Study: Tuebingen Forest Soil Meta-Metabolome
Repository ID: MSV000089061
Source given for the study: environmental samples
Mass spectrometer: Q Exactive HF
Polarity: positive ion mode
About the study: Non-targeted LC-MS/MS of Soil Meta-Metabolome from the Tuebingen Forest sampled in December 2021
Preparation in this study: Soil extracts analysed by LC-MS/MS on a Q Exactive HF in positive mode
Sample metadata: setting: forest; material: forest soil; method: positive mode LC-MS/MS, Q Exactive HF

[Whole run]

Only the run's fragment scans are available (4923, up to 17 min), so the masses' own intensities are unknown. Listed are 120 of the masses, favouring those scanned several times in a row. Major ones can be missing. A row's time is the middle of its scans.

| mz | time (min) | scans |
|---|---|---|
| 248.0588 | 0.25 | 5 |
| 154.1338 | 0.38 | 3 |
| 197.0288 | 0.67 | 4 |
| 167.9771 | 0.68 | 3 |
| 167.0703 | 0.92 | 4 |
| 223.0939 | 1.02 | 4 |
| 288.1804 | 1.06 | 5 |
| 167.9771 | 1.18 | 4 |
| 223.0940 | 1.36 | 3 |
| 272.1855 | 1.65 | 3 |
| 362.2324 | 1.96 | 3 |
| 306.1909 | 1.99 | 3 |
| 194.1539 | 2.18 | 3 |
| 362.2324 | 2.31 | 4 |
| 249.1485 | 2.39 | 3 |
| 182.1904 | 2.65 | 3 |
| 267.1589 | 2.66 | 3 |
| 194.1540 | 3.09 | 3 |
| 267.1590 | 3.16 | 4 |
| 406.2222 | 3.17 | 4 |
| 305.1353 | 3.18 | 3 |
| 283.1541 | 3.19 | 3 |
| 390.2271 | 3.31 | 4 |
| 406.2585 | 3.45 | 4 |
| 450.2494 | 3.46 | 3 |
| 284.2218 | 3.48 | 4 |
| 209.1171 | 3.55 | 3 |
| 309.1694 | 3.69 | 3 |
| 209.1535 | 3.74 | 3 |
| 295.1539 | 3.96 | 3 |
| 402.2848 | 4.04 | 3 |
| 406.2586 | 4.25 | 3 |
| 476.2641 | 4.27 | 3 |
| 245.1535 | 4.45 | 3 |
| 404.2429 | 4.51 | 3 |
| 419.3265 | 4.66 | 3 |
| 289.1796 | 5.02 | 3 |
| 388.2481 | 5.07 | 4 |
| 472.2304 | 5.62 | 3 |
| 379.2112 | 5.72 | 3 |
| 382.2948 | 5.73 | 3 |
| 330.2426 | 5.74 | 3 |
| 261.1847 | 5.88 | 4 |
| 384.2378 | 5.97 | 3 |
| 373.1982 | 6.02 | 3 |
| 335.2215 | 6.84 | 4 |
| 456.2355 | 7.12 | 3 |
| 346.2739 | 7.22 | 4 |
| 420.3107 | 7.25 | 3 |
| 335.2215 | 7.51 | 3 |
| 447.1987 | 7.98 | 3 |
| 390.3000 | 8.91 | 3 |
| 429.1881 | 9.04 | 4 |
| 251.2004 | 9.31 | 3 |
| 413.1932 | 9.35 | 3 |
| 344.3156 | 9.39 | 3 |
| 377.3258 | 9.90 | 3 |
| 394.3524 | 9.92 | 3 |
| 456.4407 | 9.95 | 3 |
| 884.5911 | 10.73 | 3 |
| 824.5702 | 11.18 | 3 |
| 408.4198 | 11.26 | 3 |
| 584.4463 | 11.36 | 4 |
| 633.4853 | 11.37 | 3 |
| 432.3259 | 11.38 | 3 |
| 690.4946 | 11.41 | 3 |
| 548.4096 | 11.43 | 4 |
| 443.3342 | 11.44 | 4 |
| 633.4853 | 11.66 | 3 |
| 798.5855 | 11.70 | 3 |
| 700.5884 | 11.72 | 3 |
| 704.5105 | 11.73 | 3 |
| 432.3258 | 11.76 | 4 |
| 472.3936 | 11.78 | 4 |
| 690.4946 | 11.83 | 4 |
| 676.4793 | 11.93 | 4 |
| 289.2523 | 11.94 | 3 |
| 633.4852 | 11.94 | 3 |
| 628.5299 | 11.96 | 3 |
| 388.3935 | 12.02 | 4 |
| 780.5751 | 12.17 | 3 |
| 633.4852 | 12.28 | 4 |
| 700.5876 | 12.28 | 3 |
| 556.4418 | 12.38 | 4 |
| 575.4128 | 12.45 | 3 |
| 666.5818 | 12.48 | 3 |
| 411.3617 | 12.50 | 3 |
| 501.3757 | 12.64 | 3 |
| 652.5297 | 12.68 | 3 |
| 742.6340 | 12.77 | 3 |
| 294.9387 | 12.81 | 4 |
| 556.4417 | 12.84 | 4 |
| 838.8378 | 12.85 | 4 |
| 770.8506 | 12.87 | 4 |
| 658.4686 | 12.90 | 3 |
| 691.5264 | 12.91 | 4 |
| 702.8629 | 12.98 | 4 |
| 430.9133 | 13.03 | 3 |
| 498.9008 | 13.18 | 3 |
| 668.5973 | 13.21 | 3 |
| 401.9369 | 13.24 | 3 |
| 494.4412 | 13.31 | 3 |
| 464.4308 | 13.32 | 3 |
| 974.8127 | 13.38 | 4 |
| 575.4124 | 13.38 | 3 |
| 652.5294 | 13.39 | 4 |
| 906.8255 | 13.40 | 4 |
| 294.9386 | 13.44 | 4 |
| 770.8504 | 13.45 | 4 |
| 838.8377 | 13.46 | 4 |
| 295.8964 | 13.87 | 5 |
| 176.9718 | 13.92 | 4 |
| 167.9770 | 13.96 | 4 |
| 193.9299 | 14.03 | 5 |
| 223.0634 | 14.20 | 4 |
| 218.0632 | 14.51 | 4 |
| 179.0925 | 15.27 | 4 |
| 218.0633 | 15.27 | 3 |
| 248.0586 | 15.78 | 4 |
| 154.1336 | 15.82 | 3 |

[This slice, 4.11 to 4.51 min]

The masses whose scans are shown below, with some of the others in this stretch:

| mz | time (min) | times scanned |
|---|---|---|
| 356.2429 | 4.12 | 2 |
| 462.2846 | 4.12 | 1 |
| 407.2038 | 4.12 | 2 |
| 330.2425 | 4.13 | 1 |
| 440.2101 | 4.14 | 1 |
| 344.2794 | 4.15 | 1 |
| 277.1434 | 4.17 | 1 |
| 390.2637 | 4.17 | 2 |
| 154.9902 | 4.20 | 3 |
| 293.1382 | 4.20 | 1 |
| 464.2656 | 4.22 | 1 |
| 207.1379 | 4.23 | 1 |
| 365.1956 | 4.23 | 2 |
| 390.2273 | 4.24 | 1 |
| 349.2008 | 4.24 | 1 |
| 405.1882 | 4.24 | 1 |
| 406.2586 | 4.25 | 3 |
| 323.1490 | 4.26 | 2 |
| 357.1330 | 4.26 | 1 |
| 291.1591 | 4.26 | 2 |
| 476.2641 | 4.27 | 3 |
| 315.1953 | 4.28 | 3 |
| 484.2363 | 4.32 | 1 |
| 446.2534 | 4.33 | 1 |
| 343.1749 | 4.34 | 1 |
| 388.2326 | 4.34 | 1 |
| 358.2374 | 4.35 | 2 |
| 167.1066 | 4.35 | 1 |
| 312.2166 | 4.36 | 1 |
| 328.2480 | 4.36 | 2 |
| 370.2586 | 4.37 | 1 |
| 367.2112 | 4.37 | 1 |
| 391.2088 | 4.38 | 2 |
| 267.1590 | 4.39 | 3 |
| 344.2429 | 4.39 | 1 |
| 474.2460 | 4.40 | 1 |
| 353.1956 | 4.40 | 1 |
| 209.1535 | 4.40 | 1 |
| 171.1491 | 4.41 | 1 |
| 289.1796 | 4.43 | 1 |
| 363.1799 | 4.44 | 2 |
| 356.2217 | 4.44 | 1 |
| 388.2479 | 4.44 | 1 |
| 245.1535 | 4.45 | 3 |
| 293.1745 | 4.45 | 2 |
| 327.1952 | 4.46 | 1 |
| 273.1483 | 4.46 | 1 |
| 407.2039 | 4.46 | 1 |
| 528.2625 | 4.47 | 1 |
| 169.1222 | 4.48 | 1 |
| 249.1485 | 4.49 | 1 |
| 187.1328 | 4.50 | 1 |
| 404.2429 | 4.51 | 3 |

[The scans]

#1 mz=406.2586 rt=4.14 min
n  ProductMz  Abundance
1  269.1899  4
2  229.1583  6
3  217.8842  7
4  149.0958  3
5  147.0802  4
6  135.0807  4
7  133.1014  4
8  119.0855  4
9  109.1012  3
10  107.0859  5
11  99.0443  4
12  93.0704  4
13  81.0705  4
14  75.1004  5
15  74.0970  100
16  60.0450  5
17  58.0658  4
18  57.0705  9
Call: Composition C23H36NO5+; not identified further.
Peak formulas, by exact mass:
229.1583 C16H21O+
107.0859 C8H11+
74.0970 C4H12N+
60.0450 C2H6NO+
58.0658 C3H8N+
57.0705 C4H9+

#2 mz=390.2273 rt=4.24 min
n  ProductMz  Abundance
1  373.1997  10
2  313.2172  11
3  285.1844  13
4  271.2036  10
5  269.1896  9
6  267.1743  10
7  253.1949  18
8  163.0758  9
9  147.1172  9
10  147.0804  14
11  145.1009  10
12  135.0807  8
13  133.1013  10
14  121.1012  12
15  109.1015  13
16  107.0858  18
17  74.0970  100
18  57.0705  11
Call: Best ion formula, uncertain: C22H32NO5+. A better scan would help confirm this.
Peak formulas, by exact mass:
313.2172 C21H29O2+ (CH3NO3 lost)
269.1896 C19H25O+
267.1743 C19H23O+
253.1949 C19H25+
163.0758 C10H11O2+
135.0807 C9H11O+
109.1015 C8H13+
107.0858 C8H11+
74.0970 C4H12N+
57.0705 C4H9+

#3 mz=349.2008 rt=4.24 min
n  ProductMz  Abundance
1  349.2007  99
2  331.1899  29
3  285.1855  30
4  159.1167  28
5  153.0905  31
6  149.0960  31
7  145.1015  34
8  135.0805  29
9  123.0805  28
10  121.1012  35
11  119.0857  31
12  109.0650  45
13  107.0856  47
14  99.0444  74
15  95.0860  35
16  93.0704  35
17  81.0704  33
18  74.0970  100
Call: C20H29O5+; most likely C20H28O5 as [M+H]+. No structure assigned.
Peak formulas, by exact mass:
349.2007 C20H29O5+ precursor
285.1855 C19H25O2+ (CH2O2 + H2O lost)
153.0905 C9H13O2+
149.0960 C10H13O+
135.0805 C9H11O+
123.0805 C8H11O+
119.0857 C9H11+
109.0650 C7H9O+
107.0856 C8H11+
99.0444 C5H7O2+
95.0860 C7H11+
93.0704 C7H9+
81.0704 C6H9+

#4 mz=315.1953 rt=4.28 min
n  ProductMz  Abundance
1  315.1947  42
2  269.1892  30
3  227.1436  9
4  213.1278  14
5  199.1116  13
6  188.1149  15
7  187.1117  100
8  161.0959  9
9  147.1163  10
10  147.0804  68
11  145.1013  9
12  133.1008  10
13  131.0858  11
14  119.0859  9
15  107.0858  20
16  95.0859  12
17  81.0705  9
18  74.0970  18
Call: Tentatively CC(C)c1ccc2c(c1)C(=O)CC1C(C)(C(=O)O)CCCC21C or a related isomer (C20H26O3, [M+H]+). Class: Prenol lipids.
Peak formulas, by exact mass:
315.1947 C20H27O3+ precursor
227.1436 C16H19O+ (C4H8O2 lost)
213.1278 C15H17O+
199.1116 C14H15O+
187.1117 C13H15O+
161.0959 C11H13O+
119.0859 C9H11+
107.0858 C8H11+
95.0859 C7H11+
81.0705 C6H9+
Chance of each structure for C20H26O3 [M+H]+:
CC(C)c1ccc2c(c1)C(=O)CC1C(C)(C(=O)O)CCCC21C (11%)
CC(C)c1ccc2c(c1)C(=O)CC1C(C)(OC=O)CCCC21C (8%)
12-Oxograndiflorenic acid, C=C1CC23CCC4C(C)(C(=O)O)CCCC4(C)C2=CC(=O)C1C3 (6%)
CC(C)c1ccc2c(c1)CC(=O)C1C(C)(C(=O)O)CCCC21C (5%)
CC(C)c1ccc2c(c1)C(=O)CC1(C)C(C(=O)O)CCCC21C (4%)
other (66%)

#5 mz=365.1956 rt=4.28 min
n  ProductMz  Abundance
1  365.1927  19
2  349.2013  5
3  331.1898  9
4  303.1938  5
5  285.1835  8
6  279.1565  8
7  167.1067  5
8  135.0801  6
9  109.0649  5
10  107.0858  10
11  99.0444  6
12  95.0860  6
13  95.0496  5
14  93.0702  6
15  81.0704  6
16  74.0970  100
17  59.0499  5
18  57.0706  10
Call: Best ion formula, uncertain: C20H29O6+. Some main peaks are unassigned, so the spectrum may be mixed.

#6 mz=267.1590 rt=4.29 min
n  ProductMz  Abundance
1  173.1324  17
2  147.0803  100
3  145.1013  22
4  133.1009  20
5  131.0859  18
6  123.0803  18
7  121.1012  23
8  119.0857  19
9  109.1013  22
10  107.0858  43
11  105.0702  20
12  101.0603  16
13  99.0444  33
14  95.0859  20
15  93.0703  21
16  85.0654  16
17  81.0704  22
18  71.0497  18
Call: C15H23O4+; most likely C15H22O4 as [M+H]+. No structure assigned.
Peak formulas, by exact mass:
123.0803 C8H11O+
119.0857 C9H11+
109.1013 C8H13+
107.0858 C8H11+
105.0702 C8H9+
101.0603 C5H9O2+
99.0444 C5H7O2+
95.0859 C7H11+
93.0703 C7H9+
85.0654 C5H9O+
81.0704 C6H9+
71.0497 C4H7O+

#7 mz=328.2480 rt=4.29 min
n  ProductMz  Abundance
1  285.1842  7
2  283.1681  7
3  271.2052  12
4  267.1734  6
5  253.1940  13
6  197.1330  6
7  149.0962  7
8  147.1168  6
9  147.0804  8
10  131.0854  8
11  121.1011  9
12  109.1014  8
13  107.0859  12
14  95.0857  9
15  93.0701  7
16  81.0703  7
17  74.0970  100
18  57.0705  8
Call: Best ion formula, uncertain: C18H34NO4+.
Peak formulas, by exact mass:
197.1330 C15H17+
149.0962 C10H13O+
109.1014 C8H13+
107.0859 C8H11+
95.0857 C7H11+
93.0701 C7H9+
81.0703 C6H9+
57.0705 C4H9+

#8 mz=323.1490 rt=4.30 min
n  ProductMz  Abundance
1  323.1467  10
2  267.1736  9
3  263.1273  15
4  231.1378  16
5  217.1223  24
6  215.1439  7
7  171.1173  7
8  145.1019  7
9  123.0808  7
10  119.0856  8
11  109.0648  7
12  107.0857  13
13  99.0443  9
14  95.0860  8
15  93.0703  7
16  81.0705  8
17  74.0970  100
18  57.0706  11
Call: C17H23O6+; most likely C17H22O6 as [M+H]+. No structure assigned. Some main peaks are unassigned, so the spectrum may be mixed.

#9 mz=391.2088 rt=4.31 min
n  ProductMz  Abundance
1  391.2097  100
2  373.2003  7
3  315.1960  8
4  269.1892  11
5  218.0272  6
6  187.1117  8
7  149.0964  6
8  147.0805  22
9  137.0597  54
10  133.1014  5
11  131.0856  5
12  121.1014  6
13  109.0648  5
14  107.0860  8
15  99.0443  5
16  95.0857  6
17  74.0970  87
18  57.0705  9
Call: C20H32NaO6+; most likely C20H32O6 as [M+Na]+. No structure assigned.

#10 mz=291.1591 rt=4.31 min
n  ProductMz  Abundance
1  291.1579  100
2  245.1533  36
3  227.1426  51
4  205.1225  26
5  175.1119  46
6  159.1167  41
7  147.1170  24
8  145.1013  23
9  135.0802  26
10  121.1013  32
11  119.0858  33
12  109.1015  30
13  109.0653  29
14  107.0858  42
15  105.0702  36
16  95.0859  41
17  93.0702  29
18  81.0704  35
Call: C17H23O4+; most likely C17H22O4 as [M+H]+. No structure assigned.
Peak formulas, by exact mass:
291.1579 C17H23O4+ precursor
245.1533 C16H21O2+ (CH2O2 lost)
227.1426 C16H19O+ (CH2O2 + H2O lost)
205.1225 C13H17O2+ (C4H6O2 lost)
175.1119 C12H15O+
135.0802 C9H11O+
119.0858 C9H11+
109.1015 C8H13+
109.0653 C7H9O+
107.0858 C8H11+
105.0702 C8H9+
95.0859 C7H11+
93.0702 C7H9+
81.0704 C6H9+

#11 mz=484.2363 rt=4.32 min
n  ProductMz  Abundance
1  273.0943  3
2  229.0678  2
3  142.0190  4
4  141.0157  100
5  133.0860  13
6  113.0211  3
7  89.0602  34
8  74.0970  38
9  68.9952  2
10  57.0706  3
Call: By mass alone: 89.0602 C4H9O2+, 74.0970 C4H12N+. Possible markers: 89.0602 (polyethylene glycol unit). No confident formula. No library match.

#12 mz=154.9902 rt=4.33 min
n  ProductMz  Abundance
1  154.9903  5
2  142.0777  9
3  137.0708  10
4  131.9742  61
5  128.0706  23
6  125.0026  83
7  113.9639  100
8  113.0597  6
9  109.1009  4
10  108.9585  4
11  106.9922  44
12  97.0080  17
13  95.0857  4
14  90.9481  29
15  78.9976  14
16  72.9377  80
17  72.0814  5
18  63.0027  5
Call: Reads as iron adduct ion (FeC4H7N2O+).

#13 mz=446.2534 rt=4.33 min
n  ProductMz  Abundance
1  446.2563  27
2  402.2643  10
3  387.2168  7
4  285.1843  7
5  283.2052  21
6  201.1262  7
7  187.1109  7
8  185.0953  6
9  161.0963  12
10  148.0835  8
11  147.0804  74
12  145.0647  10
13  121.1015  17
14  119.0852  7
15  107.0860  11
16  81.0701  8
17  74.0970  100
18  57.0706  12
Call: By mass alone: 145.0647 C10H9O+, 107.0860 C8H11+, 81.0701 C6H9+, 74.0970 C4H12N+. No confident formula. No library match.

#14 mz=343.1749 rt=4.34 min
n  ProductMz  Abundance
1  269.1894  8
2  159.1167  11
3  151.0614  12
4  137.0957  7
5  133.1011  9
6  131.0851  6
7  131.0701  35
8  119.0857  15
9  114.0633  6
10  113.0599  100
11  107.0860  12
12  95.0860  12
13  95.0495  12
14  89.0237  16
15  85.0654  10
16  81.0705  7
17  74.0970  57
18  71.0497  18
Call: Best ion formula, uncertain: C17H27O7+. This ion alone may not settle the call.
Peak formulas, by exact mass:
137.0957 C9H13O+
131.0701 C6H11O3+
119.0857 C9H11+
113.0599 C6H9O2+
107.0860 C8H11+
95.0860 C7H11+
95.0495 C6H7O+
89.0237 C3H5O3+
85.0654 C5H9O+
81.0705 C6H9+
71.0497 C4H7O+

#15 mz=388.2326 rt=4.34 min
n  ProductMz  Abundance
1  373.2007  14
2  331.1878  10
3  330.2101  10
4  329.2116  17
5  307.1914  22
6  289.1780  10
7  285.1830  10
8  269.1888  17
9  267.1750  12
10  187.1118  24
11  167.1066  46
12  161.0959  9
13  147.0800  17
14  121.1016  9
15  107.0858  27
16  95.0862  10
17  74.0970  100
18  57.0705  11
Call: Best ion formula, uncertain: C19H34NO7+.
Peak formulas, by exact mass:
307.1914 C18H27O4+
187.1118 C13H15O+
167.1066 C10H15O2+
161.0959 C11H13O+
107.0858 C8H11+
95.0862 C7H11+
57.0705 C4H9+

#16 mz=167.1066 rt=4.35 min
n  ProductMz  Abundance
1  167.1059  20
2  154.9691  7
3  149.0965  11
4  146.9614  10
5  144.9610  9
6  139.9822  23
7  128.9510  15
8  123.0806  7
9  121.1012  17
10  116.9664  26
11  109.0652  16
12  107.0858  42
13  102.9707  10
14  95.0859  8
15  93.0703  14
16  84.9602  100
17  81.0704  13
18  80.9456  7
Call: C10H15O2+; most likely C10H14O2 as [M+H]+. No structure assigned. Some main peaks are unassigned, so the spectrum may be mixed.

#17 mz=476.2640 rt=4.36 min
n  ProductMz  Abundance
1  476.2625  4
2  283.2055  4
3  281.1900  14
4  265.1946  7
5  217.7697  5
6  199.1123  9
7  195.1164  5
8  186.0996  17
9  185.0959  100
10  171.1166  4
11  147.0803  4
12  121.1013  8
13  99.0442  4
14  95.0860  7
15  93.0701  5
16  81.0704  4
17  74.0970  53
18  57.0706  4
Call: Ranked ion formulas (unconfirmed): C26H38NO7+, score 0.68. Assuming C26H38NO7+: assigned product ions: 283.2055 C20H27O+, 281.1900 C20H25O+, 265.1946 C20H25+, 199.1123 C14H15O+, 195.1164 C15H15+, 185.0959 C13H13O+, 95.0860 C7H11+, 93.0701 C7H9+, 74.0970 C4H12N+. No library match.

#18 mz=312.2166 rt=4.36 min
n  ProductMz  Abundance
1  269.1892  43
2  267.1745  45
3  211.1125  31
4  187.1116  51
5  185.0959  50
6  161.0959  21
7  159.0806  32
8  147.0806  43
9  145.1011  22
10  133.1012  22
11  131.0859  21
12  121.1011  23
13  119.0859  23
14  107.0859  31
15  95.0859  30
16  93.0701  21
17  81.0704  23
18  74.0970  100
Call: Best ion formula, uncertain: C17H30NO4+.
Peak formulas, by exact mass:
161.0959 C11H13O+
159.0806 C11H11O+
119.0859 C9H11+
107.0859 C8H11+
95.0859 C7H11+
93.0701 C7H9+
81.0704 C6H9+

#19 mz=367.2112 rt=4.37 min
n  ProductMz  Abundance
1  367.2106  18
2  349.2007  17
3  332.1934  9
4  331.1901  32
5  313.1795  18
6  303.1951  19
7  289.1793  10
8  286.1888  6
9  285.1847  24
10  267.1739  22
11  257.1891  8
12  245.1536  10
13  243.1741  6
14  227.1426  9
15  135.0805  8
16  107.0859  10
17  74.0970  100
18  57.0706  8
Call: C20H31O6+; most likely C20H30O6 as [M+H]+. No structure assigned.
Peak formulas, by exact mass:
367.2106 C20H31O6+ precursor
349.2007 C20H29O5+ (H2O lost)
331.1901 C20H27O4+ (2 H2O lost)
313.1795 C20H25O3+ (3 H2O lost)
303.1951 C19H27O3+ (CH2O2 + H2O lost)
289.1793 C18H25O3+ (C2H6O3 lost)
285.1847 C19H25O2+
267.1739 C19H23O+
245.1536 C16H21O2+
243.1741 C17H23O+
135.0805 C9H11O+
107.0859 C8H11+
57.0706 C4H9+

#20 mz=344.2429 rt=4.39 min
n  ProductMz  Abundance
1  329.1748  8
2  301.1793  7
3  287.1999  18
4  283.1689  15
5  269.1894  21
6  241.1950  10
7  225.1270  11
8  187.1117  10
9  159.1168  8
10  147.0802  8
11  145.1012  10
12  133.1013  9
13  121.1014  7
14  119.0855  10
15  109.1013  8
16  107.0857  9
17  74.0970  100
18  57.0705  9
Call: Best ion formula, uncertain: C18H34NO5+.
Peak formulas, by exact mass:
187.1117 C13H15O+
119.0855 C9H11+
109.1013 C8H13+
107.0857 C8H11+
74.0970 C4H12N+
57.0705 C4H9+

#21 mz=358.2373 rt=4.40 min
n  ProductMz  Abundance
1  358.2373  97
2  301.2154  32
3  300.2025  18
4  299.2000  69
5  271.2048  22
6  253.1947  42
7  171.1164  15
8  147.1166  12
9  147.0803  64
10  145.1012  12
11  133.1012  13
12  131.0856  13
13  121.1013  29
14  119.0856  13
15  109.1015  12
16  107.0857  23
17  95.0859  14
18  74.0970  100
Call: Best ion formula, uncertain: C22H32NO3+.
Peak formulas, by exact mass:
358.2373 C22H32NO3+ precursor
253.1947 C19H25+
119.0856 C9H11+
109.1015 C8H13+
107.0857 C8H11+
95.0859 C7H11+
74.0970 C4H12N+

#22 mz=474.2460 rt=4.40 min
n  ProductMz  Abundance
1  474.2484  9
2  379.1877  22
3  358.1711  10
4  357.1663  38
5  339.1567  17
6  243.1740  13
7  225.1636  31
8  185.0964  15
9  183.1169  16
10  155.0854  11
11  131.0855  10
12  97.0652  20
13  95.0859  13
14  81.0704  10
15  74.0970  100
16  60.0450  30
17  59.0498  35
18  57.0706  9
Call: Best ion formula, uncertain: C24H37NNaO7+. This ion alone may not settle the call.
Peak formulas, by exact mass:
474.2484 C24H37NNaO7+ precursor
339.1567 C19H24NaO4+
243.1740 C17H23O+
225.1636 C17H21+
185.0964 C13H13O+
183.1169 C14H15+
155.0854 C12H11+
97.0652 C6H9O+
95.0859 C7H11+
81.0704 C6H9+
74.0970 C4H12N+
60.0450 C2H6NO+
59.0498 C3H7O+
57.0706 C4H9+

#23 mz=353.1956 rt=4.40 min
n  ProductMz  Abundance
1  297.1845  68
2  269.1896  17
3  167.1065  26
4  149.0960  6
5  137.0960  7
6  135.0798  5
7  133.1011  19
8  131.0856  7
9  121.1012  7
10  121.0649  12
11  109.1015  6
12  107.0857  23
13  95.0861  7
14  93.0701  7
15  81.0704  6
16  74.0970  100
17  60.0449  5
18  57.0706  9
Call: Best ion formula, uncertain: C19H29O6+. Some main peaks are unassigned, so the spectrum may be mixed.

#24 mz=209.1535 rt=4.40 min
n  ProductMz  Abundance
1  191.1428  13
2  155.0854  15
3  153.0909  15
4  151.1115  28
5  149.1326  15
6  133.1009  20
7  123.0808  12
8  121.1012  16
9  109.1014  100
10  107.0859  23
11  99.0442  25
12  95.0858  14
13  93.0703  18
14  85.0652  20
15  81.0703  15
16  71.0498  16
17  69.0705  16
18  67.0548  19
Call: Composition C13H21O2+; not identified further.
Peak formulas, by exact mass:
191.1428 C13H19O+ (H2O lost)
153.0909 C9H13O2+ (C4H8 lost)
151.1115 C10H15O+ (C3H6O lost)
149.1326 C11H17+ (C2H4O2 lost)
123.0808 C8H11O+ (C5H10O lost)
109.1014 C8H13+
107.0859 C8H11+
99.0442 C5H7O2+
95.0858 C7H11+
93.0703 C7H9+
85.0652 C5H9O+
81.0703 C6H9+
71.0498 C4H7O+
69.0705 C5H9+
67.0548 C5H7+

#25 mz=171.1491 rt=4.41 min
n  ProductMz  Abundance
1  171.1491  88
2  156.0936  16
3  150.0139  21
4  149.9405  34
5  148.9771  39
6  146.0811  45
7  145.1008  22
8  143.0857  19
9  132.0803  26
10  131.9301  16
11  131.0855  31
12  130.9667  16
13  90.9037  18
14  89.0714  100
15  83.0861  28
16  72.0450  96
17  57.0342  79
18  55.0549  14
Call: C9H19N2O+; most likely C9H18N2O as [M+H]+. No structure assigned.

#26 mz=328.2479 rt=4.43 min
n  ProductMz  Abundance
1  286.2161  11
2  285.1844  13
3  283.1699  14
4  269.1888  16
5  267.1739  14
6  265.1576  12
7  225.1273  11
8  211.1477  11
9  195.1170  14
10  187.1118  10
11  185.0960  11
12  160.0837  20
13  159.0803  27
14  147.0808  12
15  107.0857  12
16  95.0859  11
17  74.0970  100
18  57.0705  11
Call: Best ion formula, uncertain: C18H34NO4+.
Peak formulas, by exact mass:
211.1477 C16H19+
159.0803 C11H11O+
107.0857 C8H11+
95.0859 C7H11+
74.0970 C4H12N+
57.0705 C4H9+

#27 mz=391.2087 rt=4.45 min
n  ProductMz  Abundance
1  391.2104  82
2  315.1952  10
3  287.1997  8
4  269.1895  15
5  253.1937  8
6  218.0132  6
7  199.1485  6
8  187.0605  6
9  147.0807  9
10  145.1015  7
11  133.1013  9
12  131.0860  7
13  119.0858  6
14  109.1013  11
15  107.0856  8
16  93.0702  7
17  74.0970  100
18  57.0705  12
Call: C20H32NaO6+; most likely C20H32O6 as [M+Na]+. No structure assigned.

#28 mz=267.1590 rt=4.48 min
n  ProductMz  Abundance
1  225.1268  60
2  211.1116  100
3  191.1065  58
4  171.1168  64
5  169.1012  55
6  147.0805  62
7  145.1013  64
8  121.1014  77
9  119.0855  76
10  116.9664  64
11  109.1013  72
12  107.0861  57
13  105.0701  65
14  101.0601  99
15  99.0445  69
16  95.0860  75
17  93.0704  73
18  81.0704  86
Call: Composition C15H23O4+; not identified further.
Peak formulas, by exact mass:
191.1065 C12H15O2+ (C3H8O2 lost)
169.1012 C13H13+
119.0855 C9H11+
109.1013 C8H13+
107.0861 C8H11+
105.0701 C8H9+
101.0601 C5H9O2+
99.0445 C5H7O2+
95.0860 C7H11+
93.0704 C7H9+
81.0704 C6H9+

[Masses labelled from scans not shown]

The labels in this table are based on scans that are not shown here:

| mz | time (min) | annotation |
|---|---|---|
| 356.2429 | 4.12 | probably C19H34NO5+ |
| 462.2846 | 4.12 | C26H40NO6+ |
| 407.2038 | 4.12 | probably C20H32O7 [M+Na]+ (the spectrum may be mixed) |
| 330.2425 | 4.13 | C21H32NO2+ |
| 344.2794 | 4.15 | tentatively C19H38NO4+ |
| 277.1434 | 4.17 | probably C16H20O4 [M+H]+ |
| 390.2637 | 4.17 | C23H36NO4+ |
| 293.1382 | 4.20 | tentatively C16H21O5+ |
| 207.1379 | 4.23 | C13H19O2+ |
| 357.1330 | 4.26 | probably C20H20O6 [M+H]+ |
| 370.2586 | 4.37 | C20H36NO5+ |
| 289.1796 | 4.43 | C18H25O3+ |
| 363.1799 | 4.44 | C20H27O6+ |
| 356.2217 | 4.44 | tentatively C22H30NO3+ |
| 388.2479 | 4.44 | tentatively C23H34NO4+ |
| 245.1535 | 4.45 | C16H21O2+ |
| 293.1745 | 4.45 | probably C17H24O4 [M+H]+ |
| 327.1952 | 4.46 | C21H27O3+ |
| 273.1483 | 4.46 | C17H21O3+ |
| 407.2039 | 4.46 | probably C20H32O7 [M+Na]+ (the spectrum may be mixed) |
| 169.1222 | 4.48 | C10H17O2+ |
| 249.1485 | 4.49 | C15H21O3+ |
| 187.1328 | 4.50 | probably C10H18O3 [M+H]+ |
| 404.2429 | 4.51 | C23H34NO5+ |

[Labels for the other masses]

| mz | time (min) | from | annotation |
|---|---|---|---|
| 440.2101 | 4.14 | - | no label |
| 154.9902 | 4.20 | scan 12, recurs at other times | probably an iron adduct ion (perhaps background, or a peak's tail) |
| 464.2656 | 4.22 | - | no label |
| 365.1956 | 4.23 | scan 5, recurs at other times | tentatively C20H29O6+ (the spectrum may be mixed) (perhaps background, or a peak's tail) |
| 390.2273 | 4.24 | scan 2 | tentatively C22H32NO5+ |
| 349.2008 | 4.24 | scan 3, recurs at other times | probably C20H28O5 [M+H]+ (perhaps background, or a peak's tail) |
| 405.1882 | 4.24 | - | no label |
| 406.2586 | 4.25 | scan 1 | C23H36NO5+ |
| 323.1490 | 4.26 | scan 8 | probably C17H22O6 [M+H]+ (the spectrum may be mixed) |
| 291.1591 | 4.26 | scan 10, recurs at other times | probably C17H22O4 [M+H]+ (perhaps background, or a peak's tail) |
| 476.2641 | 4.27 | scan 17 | no label |
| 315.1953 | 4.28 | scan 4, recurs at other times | tentatively CC(C)c1ccc2c(c1)C(=O)CC1C(C)(C(=O)O)CCCC21C or an isomer, C20H26O3 [M+H]+ (perhaps background, or a peak's tail) |
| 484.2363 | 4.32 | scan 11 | no label |
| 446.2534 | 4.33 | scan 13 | no label |
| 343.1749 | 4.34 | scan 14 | tentatively C17H27O7+ |
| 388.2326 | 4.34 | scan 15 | tentatively C19H34NO7+ |
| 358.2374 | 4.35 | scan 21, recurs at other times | tentatively C22H32NO3+ (perhaps background, or a peak's tail) |
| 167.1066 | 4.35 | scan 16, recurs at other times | probably C10H14O2 [M+H]+ (the spectrum may be mixed) (perhaps background, or a peak's tail) |
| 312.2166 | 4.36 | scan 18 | tentatively C17H30NO4+ |
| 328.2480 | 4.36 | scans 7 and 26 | tentatively C18H34NO4+ |
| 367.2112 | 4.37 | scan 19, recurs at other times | probably C20H30O6 [M+H]+ (perhaps background, or a peak's tail) |
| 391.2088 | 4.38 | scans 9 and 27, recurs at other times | probably C20H32O6 [M+Na]+ (perhaps background, or a peak's tail) |
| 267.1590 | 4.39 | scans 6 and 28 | probably C15H22O4 [M+H]+ |
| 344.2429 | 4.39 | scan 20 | tentatively C18H34NO5+ |
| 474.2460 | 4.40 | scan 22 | tentatively C24H37NNaO7+ |
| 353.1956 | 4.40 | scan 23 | tentatively C19H29O6+ (the spectrum may be mixed) |
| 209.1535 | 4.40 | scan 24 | C13H21O2+ |
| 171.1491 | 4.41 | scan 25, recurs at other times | probably C9H18N2O [M+H]+ (perhaps background, or a peak's tail) |
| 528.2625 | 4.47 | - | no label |